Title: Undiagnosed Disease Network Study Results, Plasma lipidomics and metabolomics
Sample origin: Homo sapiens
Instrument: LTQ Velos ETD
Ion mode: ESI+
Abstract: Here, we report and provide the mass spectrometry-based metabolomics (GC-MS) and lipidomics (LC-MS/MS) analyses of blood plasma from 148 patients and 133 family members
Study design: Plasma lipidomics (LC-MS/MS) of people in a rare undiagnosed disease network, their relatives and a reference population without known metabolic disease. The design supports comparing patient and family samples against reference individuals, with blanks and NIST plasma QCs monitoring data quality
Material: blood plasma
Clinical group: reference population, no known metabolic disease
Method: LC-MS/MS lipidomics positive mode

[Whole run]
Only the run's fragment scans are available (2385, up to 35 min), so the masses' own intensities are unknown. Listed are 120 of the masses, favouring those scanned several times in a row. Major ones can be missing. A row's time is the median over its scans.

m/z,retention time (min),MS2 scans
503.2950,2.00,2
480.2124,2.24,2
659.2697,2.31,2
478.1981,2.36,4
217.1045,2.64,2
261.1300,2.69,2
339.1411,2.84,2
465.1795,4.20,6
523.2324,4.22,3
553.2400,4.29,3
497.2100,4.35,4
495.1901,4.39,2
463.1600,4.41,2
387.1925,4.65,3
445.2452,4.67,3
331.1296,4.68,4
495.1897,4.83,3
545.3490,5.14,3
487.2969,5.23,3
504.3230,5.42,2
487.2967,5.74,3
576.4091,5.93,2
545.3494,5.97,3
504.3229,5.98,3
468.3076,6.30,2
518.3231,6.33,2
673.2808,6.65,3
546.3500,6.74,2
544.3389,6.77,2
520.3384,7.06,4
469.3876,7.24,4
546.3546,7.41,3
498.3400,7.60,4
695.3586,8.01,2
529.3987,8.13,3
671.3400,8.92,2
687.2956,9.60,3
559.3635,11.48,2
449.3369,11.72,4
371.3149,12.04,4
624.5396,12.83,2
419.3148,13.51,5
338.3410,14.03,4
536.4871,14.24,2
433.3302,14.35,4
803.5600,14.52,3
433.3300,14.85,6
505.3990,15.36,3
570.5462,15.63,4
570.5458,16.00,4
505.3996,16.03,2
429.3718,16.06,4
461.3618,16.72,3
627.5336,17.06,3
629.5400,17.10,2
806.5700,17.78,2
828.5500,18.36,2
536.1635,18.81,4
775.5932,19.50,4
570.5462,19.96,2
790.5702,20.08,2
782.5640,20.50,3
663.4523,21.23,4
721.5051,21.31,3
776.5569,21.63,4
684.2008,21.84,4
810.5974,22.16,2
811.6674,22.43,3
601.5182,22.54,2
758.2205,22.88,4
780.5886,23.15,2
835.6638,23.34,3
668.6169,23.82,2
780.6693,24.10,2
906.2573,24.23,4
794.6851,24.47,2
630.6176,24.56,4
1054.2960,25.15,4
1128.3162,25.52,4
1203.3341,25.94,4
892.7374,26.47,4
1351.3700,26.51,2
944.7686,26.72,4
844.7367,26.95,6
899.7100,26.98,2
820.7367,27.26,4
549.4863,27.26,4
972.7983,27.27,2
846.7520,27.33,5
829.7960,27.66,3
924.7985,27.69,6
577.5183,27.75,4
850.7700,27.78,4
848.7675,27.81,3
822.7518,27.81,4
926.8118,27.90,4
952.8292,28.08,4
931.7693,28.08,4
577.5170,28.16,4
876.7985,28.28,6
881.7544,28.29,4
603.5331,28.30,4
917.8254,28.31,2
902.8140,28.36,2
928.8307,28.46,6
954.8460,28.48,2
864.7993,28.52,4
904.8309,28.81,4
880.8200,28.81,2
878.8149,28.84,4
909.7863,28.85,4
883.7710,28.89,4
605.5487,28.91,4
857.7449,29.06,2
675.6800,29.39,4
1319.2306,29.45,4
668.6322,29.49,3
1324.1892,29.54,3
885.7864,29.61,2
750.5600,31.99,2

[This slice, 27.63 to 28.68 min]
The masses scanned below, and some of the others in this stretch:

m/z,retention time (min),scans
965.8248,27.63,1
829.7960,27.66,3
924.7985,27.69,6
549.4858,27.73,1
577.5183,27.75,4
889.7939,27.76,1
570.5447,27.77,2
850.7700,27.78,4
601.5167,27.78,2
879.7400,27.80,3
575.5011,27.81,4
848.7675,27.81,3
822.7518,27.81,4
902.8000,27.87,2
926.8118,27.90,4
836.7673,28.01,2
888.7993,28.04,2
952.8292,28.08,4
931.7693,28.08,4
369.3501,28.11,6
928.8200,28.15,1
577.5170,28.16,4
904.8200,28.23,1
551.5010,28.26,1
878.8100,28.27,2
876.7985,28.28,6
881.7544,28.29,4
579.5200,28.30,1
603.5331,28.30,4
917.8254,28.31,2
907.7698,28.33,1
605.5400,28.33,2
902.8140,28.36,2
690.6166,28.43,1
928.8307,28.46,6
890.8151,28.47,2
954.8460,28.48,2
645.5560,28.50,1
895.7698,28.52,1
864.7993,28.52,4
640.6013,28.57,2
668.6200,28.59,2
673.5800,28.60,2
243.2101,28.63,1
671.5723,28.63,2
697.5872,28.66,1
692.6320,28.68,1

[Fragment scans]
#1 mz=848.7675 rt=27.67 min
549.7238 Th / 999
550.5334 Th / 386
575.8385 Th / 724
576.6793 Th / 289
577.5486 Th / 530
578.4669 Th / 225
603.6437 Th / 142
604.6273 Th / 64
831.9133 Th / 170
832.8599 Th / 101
Tentative composition C53H102NO6+.

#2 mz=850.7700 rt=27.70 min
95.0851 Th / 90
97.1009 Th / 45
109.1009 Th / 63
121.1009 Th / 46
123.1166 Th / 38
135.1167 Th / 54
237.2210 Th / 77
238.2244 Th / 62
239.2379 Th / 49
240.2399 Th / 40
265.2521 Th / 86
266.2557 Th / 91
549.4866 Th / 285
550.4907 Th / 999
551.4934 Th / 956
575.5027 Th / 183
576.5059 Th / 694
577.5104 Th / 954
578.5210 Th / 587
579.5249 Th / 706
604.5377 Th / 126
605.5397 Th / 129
Tentative composition C53H102NO6+. What was isolated is the M+2 isotope of that ion.

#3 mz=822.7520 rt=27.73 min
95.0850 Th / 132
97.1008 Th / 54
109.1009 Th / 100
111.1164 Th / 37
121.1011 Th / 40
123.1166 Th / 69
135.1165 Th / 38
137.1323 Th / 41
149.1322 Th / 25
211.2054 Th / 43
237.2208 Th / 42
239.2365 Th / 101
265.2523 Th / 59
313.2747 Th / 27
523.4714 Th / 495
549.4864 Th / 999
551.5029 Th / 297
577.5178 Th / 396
[M+NH4]+ of TG 48:1, C51H96O6 (rule-based lipid annotation).
Assigned peaks: 95.0850 C7H11+; 97.1008 C7H13+; 109.1009 C8H13+; 121.1011 C9H13+; 123.1166 C9H15+; 137.1323 C10H17+; 211.2054 C14H27O+; 237.2208 C16H29O+; 239.2365 C16H31O+; 265.2523 C18H33O+; 523.4714 C33H63O4+; 549.4864 C35H65O4+; 551.5029 C35H67O4+; 577.5178 C37H69O4+

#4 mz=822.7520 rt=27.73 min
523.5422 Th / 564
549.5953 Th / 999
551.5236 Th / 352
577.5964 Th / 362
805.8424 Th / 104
Tentative composition C51H100NO6+.
Assigned peaks: 523.5422 C35H71O2+; 549.5953 C38H77O+

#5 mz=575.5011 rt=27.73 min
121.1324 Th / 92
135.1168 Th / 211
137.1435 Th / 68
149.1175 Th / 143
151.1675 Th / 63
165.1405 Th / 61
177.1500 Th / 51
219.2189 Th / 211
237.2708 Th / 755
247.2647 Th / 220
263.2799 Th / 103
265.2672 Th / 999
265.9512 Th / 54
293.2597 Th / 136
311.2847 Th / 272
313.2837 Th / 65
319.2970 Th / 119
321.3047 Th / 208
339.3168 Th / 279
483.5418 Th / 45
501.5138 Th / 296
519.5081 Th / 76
Tentative composition C37H67O4+. This scan alone may not settle the call.

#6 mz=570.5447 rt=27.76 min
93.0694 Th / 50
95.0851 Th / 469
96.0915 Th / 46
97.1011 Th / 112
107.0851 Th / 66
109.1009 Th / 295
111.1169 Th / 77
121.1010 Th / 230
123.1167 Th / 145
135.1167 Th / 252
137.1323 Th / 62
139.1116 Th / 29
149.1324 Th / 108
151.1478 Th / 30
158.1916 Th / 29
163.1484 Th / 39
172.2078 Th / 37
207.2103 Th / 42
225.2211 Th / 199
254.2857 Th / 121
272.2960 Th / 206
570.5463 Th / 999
Candidate ion formulas, none certain: C35H72NO4+, score 0.70. If C35H72NO4+: fragments: 225.2211 C15H29O+, 207.2103 C15H27+, 163.1484 C12H19+, 151.1478 C11H19+, 149.1324 C11H17+, 139.1116 C9H15O+, 137.1323 C10H17+, 135.1167 C10H15+, 123.1167 C9H15+, 121.1010 C9H13+, 111.1169 C8H15+, 109.1009 C8H13+, 107.0851 C8H11+, 97.1011 C7H13+, 95.0851 C7H11+, 93.0694 C7H9+. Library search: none.

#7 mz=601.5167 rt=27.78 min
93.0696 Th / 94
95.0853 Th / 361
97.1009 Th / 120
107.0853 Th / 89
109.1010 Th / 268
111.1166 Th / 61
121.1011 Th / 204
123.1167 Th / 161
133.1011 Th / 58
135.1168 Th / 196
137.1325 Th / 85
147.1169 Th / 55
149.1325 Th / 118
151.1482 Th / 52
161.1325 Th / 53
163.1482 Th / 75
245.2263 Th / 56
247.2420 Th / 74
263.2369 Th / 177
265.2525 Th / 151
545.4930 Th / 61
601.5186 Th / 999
Likely formula C39H70O5 ([M+H-H2O]+, ion C39H69O4+). (p = 0.85).
Assigned peaks: 93.0696 C7H9+; 95.0853 C7H11+; 97.1009 C7H13+; 107.0853 C8H11+; 109.1010 C8H13+; 111.1166 C8H15+; 121.1011 C9H13+; 123.1167 C9H15+; 133.1011 C10H13+; 135.1168 C10H15+; 137.1325 C10H17+; 147.1169 C11H15+; 149.1325 C11H17+; 151.1482 C11H19+; 161.1325 C12H17+; 163.1482 C12H19+; 245.2263 C18H29+; 247.2420 C18H31+; 263.2369 C18H31O+; 265.2525 C18H33O+; 545.4930 C36H65O3+; 601.5186 C39H69O4+ precursor

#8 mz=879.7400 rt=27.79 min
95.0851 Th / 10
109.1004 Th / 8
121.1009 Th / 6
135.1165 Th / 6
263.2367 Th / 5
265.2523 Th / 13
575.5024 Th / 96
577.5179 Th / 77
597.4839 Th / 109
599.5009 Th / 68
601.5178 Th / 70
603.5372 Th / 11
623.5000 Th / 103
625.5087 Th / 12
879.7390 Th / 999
Likely formula C55H100O6 ([M+Na]+, ion C55H100NaO6+). (p = 0.98). Class: Glycerolipids.
Assigned peaks: 95.0851 C7H11+; 109.1004 C8H13+; 121.1009 C9H13+; 135.1165 C10H15+; 263.2367 C18H31O+; 265.2523 C18H33O+; 597.4839 C37H66NaO4+; 623.5000 C39H68NaO4+; 879.7390 C55H100NaO6+ precursor

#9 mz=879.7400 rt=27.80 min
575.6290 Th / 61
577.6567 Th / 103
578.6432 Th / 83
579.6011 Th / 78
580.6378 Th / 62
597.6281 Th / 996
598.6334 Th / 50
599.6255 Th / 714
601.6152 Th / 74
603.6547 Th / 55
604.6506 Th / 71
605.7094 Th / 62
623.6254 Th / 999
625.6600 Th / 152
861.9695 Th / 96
The ion is C55H100NaO6+. This scan alone may not settle the call.

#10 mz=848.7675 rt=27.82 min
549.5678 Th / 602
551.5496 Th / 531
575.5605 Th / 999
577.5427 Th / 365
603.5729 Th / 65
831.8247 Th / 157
The ion is C53H102NO6+. (p = 0.97). Class: Glycerolipids. This scan alone may not settle the call.
Assigned peaks: 603.5729 C40H75O3+

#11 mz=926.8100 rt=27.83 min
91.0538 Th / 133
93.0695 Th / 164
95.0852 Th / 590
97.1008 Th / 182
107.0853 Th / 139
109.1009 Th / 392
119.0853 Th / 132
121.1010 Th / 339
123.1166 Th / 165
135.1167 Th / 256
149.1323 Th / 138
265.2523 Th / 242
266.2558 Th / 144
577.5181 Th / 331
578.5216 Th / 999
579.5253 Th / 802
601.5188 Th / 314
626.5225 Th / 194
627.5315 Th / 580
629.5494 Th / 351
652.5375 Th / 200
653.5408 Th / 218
Level 3: TG 56:5 | C59H104O6 | [M+NH4]+. Sum composition; the individual chains are not resolved.
Assigned peaks: 91.0538 C7H7+; 93.0695 C7H9+; 95.0852 C7H11+; 97.1008 C7H13+; 107.0853 C8H11+; 109.1009 C8H13+; 119.0853 C9H11+; 121.1010 C9H13+; 123.1166 C9H15+; 135.1167 C10H15+; 149.1323 C11H17+; 265.2523 C18H33O+; 577.5181 C37H69O4+; 601.5188 C39H69O4+; 627.5315 C41H71O4+; 629.5494 C41H73O4+

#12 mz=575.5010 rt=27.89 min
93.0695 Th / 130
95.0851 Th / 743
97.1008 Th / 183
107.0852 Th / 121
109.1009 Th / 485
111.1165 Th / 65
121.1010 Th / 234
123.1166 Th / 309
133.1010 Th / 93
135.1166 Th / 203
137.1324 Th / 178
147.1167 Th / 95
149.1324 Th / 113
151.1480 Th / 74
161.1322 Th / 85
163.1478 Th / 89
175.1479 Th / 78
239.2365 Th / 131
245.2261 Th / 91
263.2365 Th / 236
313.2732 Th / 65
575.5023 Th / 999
Likely formula C37H68O5 ([M+H-H2O]+, ion C37H67O4+). (p = 0.95). Class: Glycerolipids.
Assigned peaks: 93.0695 C7H9+; 95.0851 C7H11+; 97.1008 C7H13+; 107.0852 C8H11+; 109.1009 C8H13+; 111.1165 C8H15+; 121.1010 C9H13+; 123.1166 C9H15+; 133.1010 C10H13+; 135.1166 C10H15+; 137.1324 C10H17+; 147.1167 C11H15+; 149.1324 C11H17+; 151.1480 C11H19+; 161.1322 C12H17+; 163.1478 C12H19+; 175.1479 C13H19+; 239.2365 C16H31O+; 245.2261 C18H29+; 263.2365 C18H31O+; 313.2732 C19H37O3+; 575.5023 C37H67O4+ precursor

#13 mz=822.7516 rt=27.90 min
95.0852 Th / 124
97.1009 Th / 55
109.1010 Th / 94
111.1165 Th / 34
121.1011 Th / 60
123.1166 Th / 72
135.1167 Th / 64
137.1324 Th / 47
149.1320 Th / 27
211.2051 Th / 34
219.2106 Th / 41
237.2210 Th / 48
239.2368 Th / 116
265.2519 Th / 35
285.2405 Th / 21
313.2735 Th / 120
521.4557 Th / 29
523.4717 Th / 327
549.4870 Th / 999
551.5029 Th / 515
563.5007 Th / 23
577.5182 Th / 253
triacylglycerol; TG 48:1; C51H96O6; [M+NH4]+. Only the total of carbons and double bonds is known.
Assigned peaks: 95.0852 C7H11+; 97.1009 C7H13+; 109.1010 C8H13+; 121.1011 C9H13+; 123.1166 C9H15+; 135.1167 C10H15+; 137.1324 C10H17+; 219.2106 C16H27+; 237.2210 C16H29O+; 239.2368 C16H31O+; 313.2735 C19H37O3+; 523.4717 C33H63O4+; 549.4870 C35H65O4+; 551.5029 C35H67O4+; 577.5182 C37H69O4+

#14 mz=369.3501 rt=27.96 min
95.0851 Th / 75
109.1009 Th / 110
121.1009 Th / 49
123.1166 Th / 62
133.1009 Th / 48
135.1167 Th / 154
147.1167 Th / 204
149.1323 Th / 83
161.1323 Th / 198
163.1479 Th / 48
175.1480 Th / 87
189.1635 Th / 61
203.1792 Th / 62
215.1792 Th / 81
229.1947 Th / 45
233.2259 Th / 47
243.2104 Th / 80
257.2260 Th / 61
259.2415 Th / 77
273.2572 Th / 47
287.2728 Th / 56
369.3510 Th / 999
The ion is C27H45+. (p = 1.00).
Assigned peaks: 95.0851 C7H11+; 109.1009 C8H13+; 121.1009 C9H13+; 123.1166 C9H15+; 133.1009 C10H13+; 135.1167 C10H15+; 147.1167 C11H15+; 149.1323 C11H17+; 161.1323 C12H17+; 163.1479 C12H19+; 175.1480 C13H19+; 189.1635 C14H21+; 203.1792 C15H23+; 215.1792 C16H23+; 229.1947 C17H25+; 233.2259 C17H29+; 243.2104 C18H27+; 257.2260 C19H29+; 259.2415 C19H31+; 273.2572 C20H33+; 287.2728 C21H35+; 369.3510 C27H45+ precursor

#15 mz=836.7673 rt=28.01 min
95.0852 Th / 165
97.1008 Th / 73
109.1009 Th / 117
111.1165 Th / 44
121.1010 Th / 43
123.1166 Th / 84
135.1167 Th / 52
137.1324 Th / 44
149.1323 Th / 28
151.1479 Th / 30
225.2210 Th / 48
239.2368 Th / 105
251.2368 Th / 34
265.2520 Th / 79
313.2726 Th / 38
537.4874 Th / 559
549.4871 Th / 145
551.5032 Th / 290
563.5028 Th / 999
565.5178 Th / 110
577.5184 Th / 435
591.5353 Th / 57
Lipid: TG 49:1 (C52H98O6, [M+NH4]+). Only the total of carbons and double bonds is known.
Assigned peaks: 95.0852 C7H11+; 97.1008 C7H13+; 109.1009 C8H13+; 111.1165 C8H15+; 121.1010 C9H13+; 123.1166 C9H15+; 135.1167 C10H15+; 137.1324 C10H17+; 225.2210 C15H29O+; 239.2368 C16H31O+; 265.2520 C18H33O+; 537.4874 C34H65O4+; 549.4871 C35H65O4+; 551.5032 C35H67O4+; 563.5028 C36H67O4+; 565.5178 C36H69O4+; 577.5184 C37H69O4+; 591.5353 C38H71O4+

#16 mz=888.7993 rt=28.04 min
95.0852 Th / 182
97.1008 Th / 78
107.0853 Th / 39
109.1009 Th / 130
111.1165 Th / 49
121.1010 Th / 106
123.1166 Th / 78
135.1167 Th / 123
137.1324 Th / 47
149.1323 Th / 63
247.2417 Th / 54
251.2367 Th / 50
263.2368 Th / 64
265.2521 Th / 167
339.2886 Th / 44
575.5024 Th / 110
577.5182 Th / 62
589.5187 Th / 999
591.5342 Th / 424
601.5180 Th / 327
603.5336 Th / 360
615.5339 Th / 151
Lipid: TG 53:3 (C56H102O6, [M+NH4]+).
Assigned peaks: 95.0852 C7H11+; 97.1008 C7H13+; 109.1009 C8H13+; 111.1165 C8H15+; 121.1010 C9H13+; 123.1166 C9H15+; 135.1167 C10H15+; 137.1324 C10H17+; 149.1323 C11H17+; 247.2417 C18H31+; 251.2367 C17H31O+; 263.2368 C18H31O+; 265.2521 C18H33O+; 339.2886 C21H39O3+; 575.5024 C37H67O4+; 577.5182 C37H69O4+; 589.5187 C38H69O4+; 591.5342 C38H71O4+; 601.5180 C39H69O4+; 603.5336 C39H71O4+; 615.5339 C40H71O4+

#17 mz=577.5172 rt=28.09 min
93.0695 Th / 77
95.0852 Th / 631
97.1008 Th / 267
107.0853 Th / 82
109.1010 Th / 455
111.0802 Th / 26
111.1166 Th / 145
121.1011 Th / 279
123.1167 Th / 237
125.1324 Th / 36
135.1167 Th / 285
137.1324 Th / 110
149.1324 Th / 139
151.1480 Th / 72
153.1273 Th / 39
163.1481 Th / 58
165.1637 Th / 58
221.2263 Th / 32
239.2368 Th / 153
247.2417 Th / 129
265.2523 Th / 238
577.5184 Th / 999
The ion is C37H69O4+. (p = 1.00).
Assigned peaks: 93.0695 C7H9+; 95.0852 C7H11+; 97.1008 C7H13+; 107.0853 C8H11+; 109.1010 C8H13+; 111.0802 C7H11O+; 111.1166 C8H15+; 121.1011 C9H13+; 123.1167 C9H15+; 125.1324 C9H17+; 135.1167 C10H15+; 137.1324 C10H17+; 149.1324 C11H17+; 151.1480 C11H19+; 153.1273 C10H17O+; 163.1481 C12H19+; 165.1637 C12H21+; 221.2263 C16H29+; 239.2368 C16H31O+; 247.2417 C18H31+; 265.2523 C18H33O+; 577.5184 C37H69O4+ precursor

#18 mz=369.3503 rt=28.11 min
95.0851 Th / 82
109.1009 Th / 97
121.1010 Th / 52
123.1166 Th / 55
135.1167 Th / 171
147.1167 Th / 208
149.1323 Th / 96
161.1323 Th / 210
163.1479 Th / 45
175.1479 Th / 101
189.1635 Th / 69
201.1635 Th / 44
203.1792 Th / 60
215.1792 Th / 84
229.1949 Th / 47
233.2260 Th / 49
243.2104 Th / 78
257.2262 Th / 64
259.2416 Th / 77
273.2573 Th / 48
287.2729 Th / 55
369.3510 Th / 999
The ion is C27H45+. (p = 1.00). Class: Steroids and steroid derivatives.
Assigned peaks: 95.0851 C7H11+; 109.1009 C8H13+; 121.1010 C9H13+; 123.1166 C9H15+; 135.1167 C10H15+; 147.1167 C11H15+; 149.1323 C11H17+; 161.1323 C12H17+; 163.1479 C12H19+; 175.1479 C13H19+; 189.1635 C14H21+; 201.1635 C15H21+; 203.1792 C15H23+; 215.1792 C16H23+; 229.1949 C17H25+; 233.2260 C17H29+; 243.2104 C18H27+; 257.2262 C19H29+; 259.2416 C19H31+; 273.2573 C20H33+; 287.2729 C21H35+; 369.3510 C27H45+ precursor

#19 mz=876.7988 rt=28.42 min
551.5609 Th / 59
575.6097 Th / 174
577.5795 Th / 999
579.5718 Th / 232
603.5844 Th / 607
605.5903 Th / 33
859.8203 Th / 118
The ion is C55H106NO6+. (p = 0.98). Class: Glycerolipids. This scan alone may not settle the call.
Assigned peaks: 575.6097 C40H79O+; 579.5718 C38H75O3+

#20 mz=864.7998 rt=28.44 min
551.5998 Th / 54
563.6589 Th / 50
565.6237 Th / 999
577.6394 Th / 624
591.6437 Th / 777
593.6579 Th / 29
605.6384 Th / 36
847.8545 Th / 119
Tentative composition C54H106NO6+. This scan alone may not settle the call.

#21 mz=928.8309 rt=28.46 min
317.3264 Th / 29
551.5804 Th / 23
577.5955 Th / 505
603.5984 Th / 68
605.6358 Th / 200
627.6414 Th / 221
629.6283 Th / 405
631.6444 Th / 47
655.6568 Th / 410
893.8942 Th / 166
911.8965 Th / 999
Tentative composition C59H110NO6+. This scan alone may not settle the call.

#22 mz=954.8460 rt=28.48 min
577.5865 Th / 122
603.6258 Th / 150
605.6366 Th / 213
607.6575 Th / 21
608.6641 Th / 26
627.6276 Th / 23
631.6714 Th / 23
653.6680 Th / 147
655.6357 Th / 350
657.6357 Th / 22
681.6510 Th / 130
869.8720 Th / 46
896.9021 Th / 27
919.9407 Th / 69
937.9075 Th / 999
Tentative composition C61H112NO6+. This scan alone may not settle the call.

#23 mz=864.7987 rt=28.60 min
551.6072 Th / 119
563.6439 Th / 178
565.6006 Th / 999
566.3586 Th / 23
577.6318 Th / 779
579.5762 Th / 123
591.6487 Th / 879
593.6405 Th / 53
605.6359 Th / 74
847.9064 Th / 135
The ion is C54H106NO6+. This scan alone may not settle the call.

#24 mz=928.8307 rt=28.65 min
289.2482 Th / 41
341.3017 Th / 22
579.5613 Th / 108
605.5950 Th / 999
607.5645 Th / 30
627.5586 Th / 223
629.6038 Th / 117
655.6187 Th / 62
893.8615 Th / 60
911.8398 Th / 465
Tentative composition C59H110NO6+.

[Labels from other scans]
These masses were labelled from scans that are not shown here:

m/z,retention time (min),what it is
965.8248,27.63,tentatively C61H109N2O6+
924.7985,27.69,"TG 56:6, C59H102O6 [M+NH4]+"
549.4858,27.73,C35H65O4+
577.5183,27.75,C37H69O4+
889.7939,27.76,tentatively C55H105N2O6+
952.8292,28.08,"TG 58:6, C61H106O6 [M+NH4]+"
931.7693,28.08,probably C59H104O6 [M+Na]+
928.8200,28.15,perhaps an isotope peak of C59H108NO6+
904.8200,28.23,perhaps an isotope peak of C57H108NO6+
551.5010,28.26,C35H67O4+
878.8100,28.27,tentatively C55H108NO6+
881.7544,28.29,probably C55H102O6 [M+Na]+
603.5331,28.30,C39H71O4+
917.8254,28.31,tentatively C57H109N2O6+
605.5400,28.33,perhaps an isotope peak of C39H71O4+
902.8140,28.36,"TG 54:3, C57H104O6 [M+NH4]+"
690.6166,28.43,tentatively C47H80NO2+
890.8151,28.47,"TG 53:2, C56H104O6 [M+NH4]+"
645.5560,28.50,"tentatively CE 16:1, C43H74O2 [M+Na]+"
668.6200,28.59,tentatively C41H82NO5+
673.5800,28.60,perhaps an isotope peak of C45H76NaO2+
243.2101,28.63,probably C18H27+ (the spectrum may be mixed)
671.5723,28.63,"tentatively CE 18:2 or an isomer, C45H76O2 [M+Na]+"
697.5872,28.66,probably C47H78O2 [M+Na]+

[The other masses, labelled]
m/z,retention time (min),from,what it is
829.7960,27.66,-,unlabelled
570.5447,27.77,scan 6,unlabelled
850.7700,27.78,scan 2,perhaps an isotope peak of C53H102NO6+
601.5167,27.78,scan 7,probably C39H70O5 [M+H-H2O]+
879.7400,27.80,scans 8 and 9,probably C55H100O6 [M+Na]+
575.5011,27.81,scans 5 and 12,probably C37H68O5 [M+H-H2O]+
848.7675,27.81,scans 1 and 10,tentatively C53H102NO6+
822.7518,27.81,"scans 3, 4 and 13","TG 48:1, C51H96O6 [M+NH4]+"
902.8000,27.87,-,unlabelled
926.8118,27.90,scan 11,"TG 56:5, C59H104O6 [M+NH4]+"
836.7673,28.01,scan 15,"TG 49:1, C52H98O6 [M+NH4]+"
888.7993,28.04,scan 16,"TG 53:3, C56H102O6 [M+NH4]+"
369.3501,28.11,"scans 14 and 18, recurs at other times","C27H45+ (perhaps background, or a peak's tail)"
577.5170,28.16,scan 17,C37H69O4+
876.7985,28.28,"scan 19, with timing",probably [M+NH4]+ of the molecule that gives 881.7544 (C55H102O6)
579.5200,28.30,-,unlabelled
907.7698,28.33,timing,probably [M+Na]+ of the molecule that gives 902.8140 (TG 54:3)
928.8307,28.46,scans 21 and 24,tentatively C59H110NO6+
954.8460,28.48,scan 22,tentatively C61H112NO6+
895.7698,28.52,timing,probably [M+Na]+ of the molecule that gives 890.8151 (TG 53:2)
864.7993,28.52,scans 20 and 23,tentatively C54H106NO6+
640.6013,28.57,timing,probably [M+NH4]+ of the molecule that gives 645.5560 (tentatively CE 16:1)
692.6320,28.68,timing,probably [M+NH4]+ of the molecule that gives 697.5872 (C47H78O2)

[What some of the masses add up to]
- At 28.29 min, 2 masses probably come from one molecule, C55H102O6: 881.7544 [M+Na]+ and 876.7985 [M+NH4]+.
- At 28.36 min, 2 masses probably come from one molecule, TG 54:3 (C57H104O6): 902.8140 [M+NH4]+ and 907.7698 [M+Na]+.
- At 28.47 min, 2 masses probably come from one molecule, TG 53:2 (C56H104O6): 890.8151 [M+NH4]+ and 895.7698 [M+Na]+.
- At 28.50 min, 2 masses probably come from one molecule, tentatively CE 16:1 (C43H74O2): 645.5560 [M+Na]+ and 640.6013 [M+NH4]+.
- At 28.66 min, 2 masses probably come from one molecule, C47H78O2: 697.5872 [M+Na]+ and 692.6320 [M+NH4]+.